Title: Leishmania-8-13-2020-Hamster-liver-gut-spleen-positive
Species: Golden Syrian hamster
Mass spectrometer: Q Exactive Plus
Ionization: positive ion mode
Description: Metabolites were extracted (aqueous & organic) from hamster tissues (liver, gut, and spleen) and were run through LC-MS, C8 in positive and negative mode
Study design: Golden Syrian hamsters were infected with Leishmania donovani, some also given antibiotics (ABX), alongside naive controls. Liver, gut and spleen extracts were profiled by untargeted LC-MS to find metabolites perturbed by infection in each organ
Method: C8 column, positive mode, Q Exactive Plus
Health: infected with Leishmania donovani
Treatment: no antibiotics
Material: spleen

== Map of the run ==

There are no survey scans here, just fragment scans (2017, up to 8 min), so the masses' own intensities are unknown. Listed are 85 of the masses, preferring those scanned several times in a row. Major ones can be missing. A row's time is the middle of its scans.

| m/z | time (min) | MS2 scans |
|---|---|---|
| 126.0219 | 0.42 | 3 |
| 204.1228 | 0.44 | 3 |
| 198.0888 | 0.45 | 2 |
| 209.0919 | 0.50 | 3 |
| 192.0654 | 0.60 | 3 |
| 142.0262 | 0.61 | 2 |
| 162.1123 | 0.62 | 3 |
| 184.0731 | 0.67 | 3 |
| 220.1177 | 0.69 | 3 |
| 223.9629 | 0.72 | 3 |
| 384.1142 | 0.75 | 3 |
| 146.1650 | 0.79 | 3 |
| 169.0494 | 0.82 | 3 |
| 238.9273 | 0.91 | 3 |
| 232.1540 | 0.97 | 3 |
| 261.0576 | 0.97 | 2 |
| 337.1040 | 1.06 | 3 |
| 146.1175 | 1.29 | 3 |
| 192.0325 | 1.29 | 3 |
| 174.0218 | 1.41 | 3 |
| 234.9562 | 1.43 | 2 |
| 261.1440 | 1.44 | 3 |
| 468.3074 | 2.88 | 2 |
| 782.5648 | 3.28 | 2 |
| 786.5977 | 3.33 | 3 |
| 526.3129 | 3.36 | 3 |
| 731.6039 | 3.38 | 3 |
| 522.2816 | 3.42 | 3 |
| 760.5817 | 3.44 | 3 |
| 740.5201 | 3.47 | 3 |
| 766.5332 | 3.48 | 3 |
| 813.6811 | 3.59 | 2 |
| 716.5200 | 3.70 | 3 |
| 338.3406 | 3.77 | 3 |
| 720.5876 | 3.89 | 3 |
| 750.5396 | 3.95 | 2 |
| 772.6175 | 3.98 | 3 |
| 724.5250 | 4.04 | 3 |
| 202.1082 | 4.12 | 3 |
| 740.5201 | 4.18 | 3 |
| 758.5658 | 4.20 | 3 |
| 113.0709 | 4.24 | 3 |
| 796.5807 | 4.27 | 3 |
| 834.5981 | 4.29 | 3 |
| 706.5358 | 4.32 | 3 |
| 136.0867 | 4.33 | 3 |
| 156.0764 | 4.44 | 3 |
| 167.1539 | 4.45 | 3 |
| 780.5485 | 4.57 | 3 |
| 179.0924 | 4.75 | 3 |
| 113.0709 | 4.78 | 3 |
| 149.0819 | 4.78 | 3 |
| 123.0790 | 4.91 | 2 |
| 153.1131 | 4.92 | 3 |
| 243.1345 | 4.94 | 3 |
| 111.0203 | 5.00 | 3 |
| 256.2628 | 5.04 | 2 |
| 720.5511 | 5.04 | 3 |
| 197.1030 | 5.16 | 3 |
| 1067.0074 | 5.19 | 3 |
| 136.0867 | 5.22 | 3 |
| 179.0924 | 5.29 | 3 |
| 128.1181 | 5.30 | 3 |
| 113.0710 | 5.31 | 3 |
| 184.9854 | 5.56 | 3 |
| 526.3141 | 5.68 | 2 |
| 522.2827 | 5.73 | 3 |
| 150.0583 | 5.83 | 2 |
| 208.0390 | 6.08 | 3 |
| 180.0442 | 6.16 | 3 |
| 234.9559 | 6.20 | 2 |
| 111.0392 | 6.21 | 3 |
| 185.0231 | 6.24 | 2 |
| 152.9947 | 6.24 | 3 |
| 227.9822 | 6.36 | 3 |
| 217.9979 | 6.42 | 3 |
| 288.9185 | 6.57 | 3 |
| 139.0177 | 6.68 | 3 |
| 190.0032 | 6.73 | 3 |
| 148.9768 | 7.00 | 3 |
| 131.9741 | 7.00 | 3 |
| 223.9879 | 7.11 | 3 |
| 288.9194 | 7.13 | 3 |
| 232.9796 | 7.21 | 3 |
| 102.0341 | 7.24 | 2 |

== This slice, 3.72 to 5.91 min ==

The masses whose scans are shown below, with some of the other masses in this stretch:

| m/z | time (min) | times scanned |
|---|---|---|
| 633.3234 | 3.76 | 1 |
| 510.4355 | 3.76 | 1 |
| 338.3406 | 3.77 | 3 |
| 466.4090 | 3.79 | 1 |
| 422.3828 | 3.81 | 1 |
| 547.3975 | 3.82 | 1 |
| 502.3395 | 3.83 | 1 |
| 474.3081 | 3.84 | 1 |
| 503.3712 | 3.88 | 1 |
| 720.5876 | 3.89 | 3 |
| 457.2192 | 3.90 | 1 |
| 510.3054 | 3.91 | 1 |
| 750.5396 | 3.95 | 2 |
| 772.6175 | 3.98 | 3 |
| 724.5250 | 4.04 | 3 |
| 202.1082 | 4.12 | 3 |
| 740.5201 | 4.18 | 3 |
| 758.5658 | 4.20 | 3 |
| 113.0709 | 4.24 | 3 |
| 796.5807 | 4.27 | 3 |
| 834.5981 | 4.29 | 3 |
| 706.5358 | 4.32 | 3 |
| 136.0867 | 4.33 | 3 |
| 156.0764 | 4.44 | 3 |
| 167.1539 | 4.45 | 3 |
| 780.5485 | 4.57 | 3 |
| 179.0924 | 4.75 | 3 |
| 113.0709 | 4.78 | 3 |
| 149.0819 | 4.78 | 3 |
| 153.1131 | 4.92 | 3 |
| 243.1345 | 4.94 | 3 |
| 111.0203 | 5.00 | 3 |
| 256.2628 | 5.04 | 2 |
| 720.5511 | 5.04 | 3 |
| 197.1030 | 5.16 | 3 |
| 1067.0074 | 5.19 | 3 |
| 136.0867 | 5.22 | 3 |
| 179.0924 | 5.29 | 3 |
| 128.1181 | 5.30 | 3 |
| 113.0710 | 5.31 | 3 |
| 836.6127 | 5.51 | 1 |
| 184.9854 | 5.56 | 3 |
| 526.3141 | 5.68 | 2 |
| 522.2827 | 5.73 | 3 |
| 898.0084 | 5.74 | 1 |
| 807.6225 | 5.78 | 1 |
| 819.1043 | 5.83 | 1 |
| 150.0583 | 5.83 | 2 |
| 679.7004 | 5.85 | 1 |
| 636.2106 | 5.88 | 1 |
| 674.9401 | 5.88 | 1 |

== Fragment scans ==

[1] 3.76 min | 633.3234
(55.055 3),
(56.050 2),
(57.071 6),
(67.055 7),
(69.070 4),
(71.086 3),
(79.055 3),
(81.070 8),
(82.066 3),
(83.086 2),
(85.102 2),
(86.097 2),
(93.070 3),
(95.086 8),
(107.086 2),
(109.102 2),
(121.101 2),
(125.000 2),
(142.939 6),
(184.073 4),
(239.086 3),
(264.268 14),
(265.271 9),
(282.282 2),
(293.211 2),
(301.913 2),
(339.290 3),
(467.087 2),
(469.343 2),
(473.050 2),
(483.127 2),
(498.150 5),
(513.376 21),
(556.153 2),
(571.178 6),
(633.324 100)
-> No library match. Formula: undetermined. Low-mass fragments fit 121.101 C9H13+, 109.102 C8H13+, 107.086 C8H11+, 95.086 C7H11+, 93.070 C7H9+, 86.097 C5H12N+, 85.102 C6H13+, 83.086 C6H11+, 82.066 C5H8N+, 81.070 C6H9+, 79.055 C6H7+, 71.086 C5H11+, 69.070 C5H9+, 67.055 C5H7+, 57.071 C4H9+, 56.050 C3H6N+, 55.055 C4H7+.

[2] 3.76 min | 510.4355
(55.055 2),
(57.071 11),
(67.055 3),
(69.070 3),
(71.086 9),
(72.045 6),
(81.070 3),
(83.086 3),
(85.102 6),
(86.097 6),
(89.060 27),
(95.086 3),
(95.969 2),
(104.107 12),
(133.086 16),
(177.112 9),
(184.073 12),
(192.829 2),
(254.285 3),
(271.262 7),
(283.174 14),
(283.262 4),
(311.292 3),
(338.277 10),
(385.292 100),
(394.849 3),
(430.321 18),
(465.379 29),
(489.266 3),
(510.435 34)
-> Best ion formula, uncertain: C27H60NO7+. The call may need more than this one scan.

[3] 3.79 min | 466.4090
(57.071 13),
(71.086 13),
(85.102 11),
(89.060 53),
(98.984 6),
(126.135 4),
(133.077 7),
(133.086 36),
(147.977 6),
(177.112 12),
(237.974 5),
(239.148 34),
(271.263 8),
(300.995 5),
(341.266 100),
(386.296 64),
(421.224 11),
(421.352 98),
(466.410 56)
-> Best ion formula, uncertain: C25H56NO6+. The call may need more than this one scan.
Peaks:
- 57.071 C4H9+
- 71.086 C5H11+
- 85.102 C6H13+
- 239.148 C10H23O6+
- 421.352 C23H49O6+ loss of C2H7N
- 466.410 C25H56NO6+ precursor

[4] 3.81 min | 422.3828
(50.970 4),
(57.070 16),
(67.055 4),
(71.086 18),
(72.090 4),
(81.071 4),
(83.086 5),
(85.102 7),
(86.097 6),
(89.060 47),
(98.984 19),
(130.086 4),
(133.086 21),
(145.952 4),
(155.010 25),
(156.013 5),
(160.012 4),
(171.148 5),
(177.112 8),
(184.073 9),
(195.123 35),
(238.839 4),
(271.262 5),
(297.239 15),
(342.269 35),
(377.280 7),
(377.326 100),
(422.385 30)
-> [M+NH4]+ of C23H48O5; a weak lead is 2-[2-[2-(2-pentadecoxyethoxy)ethoxy]ethoxy]ethanol, CCCCCCCCCCCCCCCOCCOCCOCCOCCO or something close to it.
Peaks:
- 57.070 C4H9+
- 71.086 C5H11+
- 81.071 C6H9+
- 83.086 C6H11+
- 85.102 C6H13+
- 195.123 C8H19O5+
- 377.326 C21H45O5+ loss of C2H7N
- 422.385 C23H52NO5+ precursor
Ranked candidates for C23H48O5 [M+NH4]+:
- 2-[2-[2-(2-pentadecoxyethoxy)ethoxy]ethoxy]ethanol, CCCCCCCCCCCCCCCOCCOCCOCCOCCO (0.40)
- not listed (0.60)

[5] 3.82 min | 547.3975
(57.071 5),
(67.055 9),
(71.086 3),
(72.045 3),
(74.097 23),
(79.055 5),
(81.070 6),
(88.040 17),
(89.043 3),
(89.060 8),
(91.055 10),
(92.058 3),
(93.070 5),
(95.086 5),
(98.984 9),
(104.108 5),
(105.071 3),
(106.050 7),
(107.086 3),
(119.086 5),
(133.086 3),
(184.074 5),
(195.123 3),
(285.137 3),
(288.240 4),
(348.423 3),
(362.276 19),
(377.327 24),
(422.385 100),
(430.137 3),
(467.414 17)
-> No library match. Formula: undetermined. Low-mass fragments fit 106.050 C3H8NO3+, 104.108 C5H14NO+, 91.055 C7H7+, 89.060 C4H9O2+, 88.040 C3H6NO2+, 81.070 C6H9+, 74.097 C4H12N+, 67.055 C5H7+.

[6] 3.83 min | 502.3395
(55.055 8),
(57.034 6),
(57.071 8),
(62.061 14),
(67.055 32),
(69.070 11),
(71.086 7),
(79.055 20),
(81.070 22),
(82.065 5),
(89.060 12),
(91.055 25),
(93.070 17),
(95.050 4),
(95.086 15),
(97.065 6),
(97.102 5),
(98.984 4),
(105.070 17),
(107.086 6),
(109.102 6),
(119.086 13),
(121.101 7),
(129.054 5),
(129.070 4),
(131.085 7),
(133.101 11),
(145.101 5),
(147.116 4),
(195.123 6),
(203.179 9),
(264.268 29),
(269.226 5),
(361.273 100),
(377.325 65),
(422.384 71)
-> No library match. Formula: undetermined. Neutral losses: SO3 to 422.384. Low-mass fragments fit 145.101 C11H13+, 133.101 C10H13+, 131.085 C10H11+, 121.101 C9H13+, 119.086 C9H11+, 109.102 C8H13+, 107.086 C8H11+, 105.070 C8H9+, 95.086 C7H11+, 93.070 C7H9+, 91.055 C7H7+, 89.060 C4H9O2+, 81.070 C6H9+, 79.055 C6H7+, 71.086 C5H11+, 69.070 C5H9+, 67.055 C5H7+, 62.061 C2H8NO+, 57.071 C4H9+, 57.034 C3H5O+, 55.055 C4H7+. Possible markers: 91.055 (benzyl or tropylium).

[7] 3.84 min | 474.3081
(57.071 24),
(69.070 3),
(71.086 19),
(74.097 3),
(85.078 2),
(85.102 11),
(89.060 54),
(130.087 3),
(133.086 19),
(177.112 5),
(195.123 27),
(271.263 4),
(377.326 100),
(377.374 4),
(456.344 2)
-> [M+NH4]+ of C21H44O8S; a weak lead is CCCCCCCCCCCCCOCCOCCOCCOCCOS(=O)(=O)O or something close to it. Likely class: Organic sulfuric acids and derivatives.
Peaks:
- 57.071 C4H9+
- 71.086 C5H11+
- 85.102 C6H13+
- 89.060 C4H9O2+
- 133.086 C6H13O3+
- 177.112 C8H17O4+
- 195.123 C8H19O5+
- 271.263 C17H35O2+
- 377.326 C21H45O5+ loss of H3NO3S

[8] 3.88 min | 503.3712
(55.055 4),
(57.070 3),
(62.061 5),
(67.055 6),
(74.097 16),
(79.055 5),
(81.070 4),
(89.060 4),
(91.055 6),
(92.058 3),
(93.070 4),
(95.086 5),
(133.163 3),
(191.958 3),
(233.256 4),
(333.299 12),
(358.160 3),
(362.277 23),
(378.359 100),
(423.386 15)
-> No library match. Formula: undetermined. Low-mass fragments fit 95.086 C7H11+, 91.055 C7H7+, 74.097 C4H12N+, 67.055 C5H7+.

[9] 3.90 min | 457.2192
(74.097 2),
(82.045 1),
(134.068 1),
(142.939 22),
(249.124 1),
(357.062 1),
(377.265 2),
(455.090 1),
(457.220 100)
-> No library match. Formula: undetermined. Neutral losses: SO3 to 377.265. Low-mass fragments fit 74.097 C4H12N+.

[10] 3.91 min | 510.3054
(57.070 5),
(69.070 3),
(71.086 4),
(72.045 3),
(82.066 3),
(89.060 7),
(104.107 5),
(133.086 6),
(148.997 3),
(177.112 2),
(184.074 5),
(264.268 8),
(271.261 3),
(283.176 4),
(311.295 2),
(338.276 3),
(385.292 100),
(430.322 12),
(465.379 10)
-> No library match. Formula: undetermined. Low-mass fragments fit 104.107 C5H14NO+, 89.060 C4H9O2+.

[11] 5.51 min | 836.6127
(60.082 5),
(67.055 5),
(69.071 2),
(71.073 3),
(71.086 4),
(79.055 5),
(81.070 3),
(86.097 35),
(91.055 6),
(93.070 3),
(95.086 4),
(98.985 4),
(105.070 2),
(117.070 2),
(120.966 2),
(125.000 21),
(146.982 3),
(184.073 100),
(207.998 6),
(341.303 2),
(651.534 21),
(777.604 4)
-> Best ion formula, uncertain: C48H87NO8P+. This scan alone may not settle the call.
Peaks:
- 60.082 C3H10N+
- 67.055 C5H7+
- 79.055 C6H7+
- 86.097 C5H12N+
- 91.055 C7H7+
- 125.000 C2H6O4P+
- 184.073 C5H15NO4P+

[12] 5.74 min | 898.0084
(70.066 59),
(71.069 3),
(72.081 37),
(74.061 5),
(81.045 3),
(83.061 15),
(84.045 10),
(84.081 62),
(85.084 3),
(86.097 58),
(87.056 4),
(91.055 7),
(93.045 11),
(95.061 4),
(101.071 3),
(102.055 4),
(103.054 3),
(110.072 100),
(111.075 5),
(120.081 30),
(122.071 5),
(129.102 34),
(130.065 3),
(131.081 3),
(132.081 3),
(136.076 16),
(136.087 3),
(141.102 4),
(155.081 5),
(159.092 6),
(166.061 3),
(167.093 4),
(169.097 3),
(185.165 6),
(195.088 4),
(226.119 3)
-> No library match. Formula: undetermined. Low-mass fragments fit 159.092 C10H11N2+, 122.071 C6H8N3+, 120.081 C8H10N+, 110.072 C5H8N3+, 93.045 C5H5N2+, 91.055 C7H7+, 86.097 C5H12N+, 84.081 C5H10N+, 84.045 C4H6NO+, 83.061 C4H7N2+, 74.061 C3H8NO+, 72.081 C4H10N+, 70.066 C4H8N+. Possible markers: 120.081 (phenylalanine immonium), 110.072 (histidine immonium), 86.097 (leucine or isoleucine immonium).

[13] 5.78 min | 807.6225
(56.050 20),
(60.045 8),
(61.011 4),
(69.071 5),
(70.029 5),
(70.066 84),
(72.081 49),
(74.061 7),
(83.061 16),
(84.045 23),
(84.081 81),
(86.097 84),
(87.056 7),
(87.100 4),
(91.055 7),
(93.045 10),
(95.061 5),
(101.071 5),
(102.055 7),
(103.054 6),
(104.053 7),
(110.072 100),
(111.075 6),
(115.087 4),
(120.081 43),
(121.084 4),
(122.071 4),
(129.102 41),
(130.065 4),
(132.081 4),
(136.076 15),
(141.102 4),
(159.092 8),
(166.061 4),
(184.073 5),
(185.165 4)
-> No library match. Formula: undetermined. Low-mass fragments fit 159.092 C10H11N2+, 120.081 C8H10N+, 103.054 C8H7+, 102.055 C4H8NO2+, 101.071 C4H9N2O+, 95.061 C5H7N2+, 93.045 C5H5N2+, 91.055 C7H7+, 87.056 C3H7N2O+, 86.097 C5H12N+, 84.081 C5H10N+, 84.045 C4H6NO+, 83.061 C4H7N2+, 74.061 C3H8NO+, 72.081 C4H10N+, 70.066 C4H8N+, 70.029 C3H4NO+, 60.045 C2H6NO+, 56.050 C3H6N+. Possible markers: 120.081 (phenylalanine immonium), 84.081 (lysine or pipecolate immonium), 84.045 (glutamate or glutamine fragment).

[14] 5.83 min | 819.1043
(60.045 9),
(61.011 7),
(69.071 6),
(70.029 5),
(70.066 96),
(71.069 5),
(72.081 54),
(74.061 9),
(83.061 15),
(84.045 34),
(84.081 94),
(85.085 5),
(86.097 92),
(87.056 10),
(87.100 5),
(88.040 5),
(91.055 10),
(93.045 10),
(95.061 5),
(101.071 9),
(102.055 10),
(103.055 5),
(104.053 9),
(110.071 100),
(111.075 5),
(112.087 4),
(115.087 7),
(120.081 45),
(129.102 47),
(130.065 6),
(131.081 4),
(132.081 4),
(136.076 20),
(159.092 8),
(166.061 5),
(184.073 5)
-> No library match. Formula: undetermined. Low-mass fragments fit 159.092 C10H11N2+, 130.065 C9H8N+, 120.081 C8H10N+, 115.087 C5H11N2O+, 110.071 C5H8N3+, 103.055 C8H7+, 102.055 C4H8NO2+, 101.071 C4H9N2O+, 95.061 C5H7N2+, 93.045 C5H5N2+, 91.055 C7H7+, 87.056 C3H7N2O+, 86.097 C5H12N+, 84.081 C5H10N+, 84.045 C4H6NO+, 83.061 C4H7N2+, 74.061 C3H8NO+, 72.081 C4H10N+, 70.066 C4H8N+, 69.071 C5H9+, 60.045 C2H6NO+. Possible markers: 120.081 (phenylalanine immonium), 110.071 (histidine immonium), 84.081 (lysine or pipecolate immonium).

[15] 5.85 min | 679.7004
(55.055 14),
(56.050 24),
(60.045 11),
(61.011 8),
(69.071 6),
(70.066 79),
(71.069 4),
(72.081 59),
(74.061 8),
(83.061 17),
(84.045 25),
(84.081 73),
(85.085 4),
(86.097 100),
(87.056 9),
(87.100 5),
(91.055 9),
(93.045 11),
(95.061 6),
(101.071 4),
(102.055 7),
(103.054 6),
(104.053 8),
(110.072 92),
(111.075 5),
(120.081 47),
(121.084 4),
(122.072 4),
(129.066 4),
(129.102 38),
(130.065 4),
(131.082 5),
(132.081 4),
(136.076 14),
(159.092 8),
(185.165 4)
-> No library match. Formula: undetermined. Low-mass fragments fit 159.092 C10H11N2+, 120.081 C8H10N+, 110.072 C5H8N3+, 103.054 C8H7+, 102.055 C4H8NO2+, 95.061 C5H7N2+, 93.045 C5H5N2+, 91.055 C7H7+, 87.056 C3H7N2O+, 86.097 C5H12N+, 84.081 C5H10N+, 84.045 C4H6NO+, 83.061 C4H7N2+, 74.061 C3H8NO+, 72.081 C4H10N+, 70.066 C4H8N+, 69.071 C5H9+, 60.045 C2H6NO+, 56.050 C3H6N+, 55.055 C4H7+. Possible markers: 120.081 (phenylalanine immonium), 110.072 (histidine immonium), 84.081 (lysine or pipecolate immonium).

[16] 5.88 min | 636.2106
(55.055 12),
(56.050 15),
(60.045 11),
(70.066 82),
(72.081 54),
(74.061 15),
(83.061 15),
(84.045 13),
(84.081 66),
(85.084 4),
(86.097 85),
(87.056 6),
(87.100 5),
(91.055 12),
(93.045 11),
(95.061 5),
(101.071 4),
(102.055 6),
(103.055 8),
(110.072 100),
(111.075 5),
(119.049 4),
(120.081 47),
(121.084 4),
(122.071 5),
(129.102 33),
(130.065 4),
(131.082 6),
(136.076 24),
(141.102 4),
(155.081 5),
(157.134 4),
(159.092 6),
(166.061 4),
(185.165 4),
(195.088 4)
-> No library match. Formula: undetermined. Low-mass fragments fit 159.092 C10H11N2+, 131.082 C5H11N2O2+, 122.071 C6H8N3+, 120.081 C8H10N+, 110.072 C5H8N3+, 103.055 C8H7+, 102.055 C4H8NO2+, 93.045 C5H5N2+, 91.055 C7H7+, 87.056 C3H7N2O+, 86.097 C5H12N+, 84.081 C5H10N+, 84.045 C4H6NO+, 83.061 C4H7N2+, 74.061 C3H8NO+, 72.081 C4H10N+, 70.066 C4H8N+, 60.045 C2H6NO+, 56.050 C3H6N+, 55.055 C4H7+. Possible markers: 120.081 (phenylalanine immonium), 110.072 (histidine immonium), 86.097 (leucine or isoleucine immonium).

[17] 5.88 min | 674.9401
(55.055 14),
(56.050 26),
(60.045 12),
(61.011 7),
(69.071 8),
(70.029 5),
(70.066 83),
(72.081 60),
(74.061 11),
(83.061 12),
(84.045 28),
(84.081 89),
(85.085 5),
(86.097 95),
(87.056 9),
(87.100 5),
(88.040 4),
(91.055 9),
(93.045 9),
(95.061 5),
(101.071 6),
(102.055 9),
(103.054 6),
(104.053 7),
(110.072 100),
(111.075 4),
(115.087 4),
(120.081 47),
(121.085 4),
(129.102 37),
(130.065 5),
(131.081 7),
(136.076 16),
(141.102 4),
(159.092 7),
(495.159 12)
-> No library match. Formula: undetermined. Low-mass fragments fit 159.092 C10H11N2+, 131.081 C5H11N2O2+, 130.065 C9H8N+, 120.081 C8H10N+, 103.054 C8H7+, 102.055 C4H8NO2+, 101.071 C4H9N2O+, 95.061 C5H7N2+, 93.045 C5H5N2+, 91.055 C7H7+, 87.056 C3H7N2O+, 86.097 C5H12N+, 84.081 C5H10N+, 84.045 C4H6NO+, 83.061 C4H7N2+, 74.061 C3H8NO+, 72.081 C4H10N+, 70.066 C4H8N+, 69.071 C5H9+, 60.045 C2H6NO+, 56.050 C3H6N+, 55.055 C4H7+. Possible markers: 120.081 (phenylalanine immonium), 86.097 (leucine or isoleucine immonium), 84.081 (lysine or pipecolate immonium).

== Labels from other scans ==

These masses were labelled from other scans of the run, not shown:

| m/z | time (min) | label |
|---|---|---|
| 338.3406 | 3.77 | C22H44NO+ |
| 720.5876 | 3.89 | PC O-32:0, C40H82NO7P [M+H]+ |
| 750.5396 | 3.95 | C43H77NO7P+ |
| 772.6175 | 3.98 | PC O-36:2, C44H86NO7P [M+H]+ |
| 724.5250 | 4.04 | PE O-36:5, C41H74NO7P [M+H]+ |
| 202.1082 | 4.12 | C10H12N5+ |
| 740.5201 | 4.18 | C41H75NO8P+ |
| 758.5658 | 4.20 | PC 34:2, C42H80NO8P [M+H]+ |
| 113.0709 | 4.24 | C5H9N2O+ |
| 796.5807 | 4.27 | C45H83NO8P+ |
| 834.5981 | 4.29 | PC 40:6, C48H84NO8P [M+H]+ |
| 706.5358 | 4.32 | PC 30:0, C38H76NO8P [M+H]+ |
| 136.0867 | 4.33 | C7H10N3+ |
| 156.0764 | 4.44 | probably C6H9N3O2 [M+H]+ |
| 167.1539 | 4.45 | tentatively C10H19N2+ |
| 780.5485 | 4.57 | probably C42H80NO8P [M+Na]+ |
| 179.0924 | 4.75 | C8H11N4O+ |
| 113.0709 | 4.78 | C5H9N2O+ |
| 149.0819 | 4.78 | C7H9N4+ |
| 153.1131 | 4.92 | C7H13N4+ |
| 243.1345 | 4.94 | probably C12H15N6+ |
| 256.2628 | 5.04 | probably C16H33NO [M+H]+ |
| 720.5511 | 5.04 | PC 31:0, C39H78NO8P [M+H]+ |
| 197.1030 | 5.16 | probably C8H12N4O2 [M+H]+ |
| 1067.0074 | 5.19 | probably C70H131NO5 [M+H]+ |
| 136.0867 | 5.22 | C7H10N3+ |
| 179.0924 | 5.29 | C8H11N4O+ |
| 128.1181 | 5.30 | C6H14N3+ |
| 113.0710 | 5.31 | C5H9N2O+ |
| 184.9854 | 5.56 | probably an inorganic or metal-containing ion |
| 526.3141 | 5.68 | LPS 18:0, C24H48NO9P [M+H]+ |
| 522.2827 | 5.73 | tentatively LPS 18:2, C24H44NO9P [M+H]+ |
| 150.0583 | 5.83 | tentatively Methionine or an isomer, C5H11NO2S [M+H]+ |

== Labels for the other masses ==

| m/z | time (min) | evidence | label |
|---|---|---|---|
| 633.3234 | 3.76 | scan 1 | not assigned |
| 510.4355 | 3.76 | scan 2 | tentatively C27H60NO7+ |
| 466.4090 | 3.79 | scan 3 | tentatively C25H56NO6+ |
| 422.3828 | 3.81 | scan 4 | tentatively 2-[2-[2-(2-pentadecoxyethoxy)ethoxy]ethoxy]ethanol or an isomer, C23H48O5 [M+NH4]+, usually a lab contaminant |
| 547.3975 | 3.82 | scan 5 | not assigned |
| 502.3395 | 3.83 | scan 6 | not assigned |
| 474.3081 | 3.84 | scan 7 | tentatively CCCCCCCCCCCCCOCCOCCOCCOCCOS(=O)(=O)O or an isomer, C21H44O8S [M+NH4]+, usually a lab contaminant |
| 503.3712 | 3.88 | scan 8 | not assigned |
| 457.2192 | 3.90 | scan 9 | not assigned |
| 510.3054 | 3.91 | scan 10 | not assigned |
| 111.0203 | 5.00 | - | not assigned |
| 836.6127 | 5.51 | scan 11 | tentatively C48H87NO8P+ |
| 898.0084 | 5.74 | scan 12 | not assigned |
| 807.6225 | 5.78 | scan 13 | not assigned |
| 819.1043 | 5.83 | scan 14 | not assigned |
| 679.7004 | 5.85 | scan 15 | not assigned |
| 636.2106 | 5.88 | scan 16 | not assigned |
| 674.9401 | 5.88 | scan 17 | not assigned |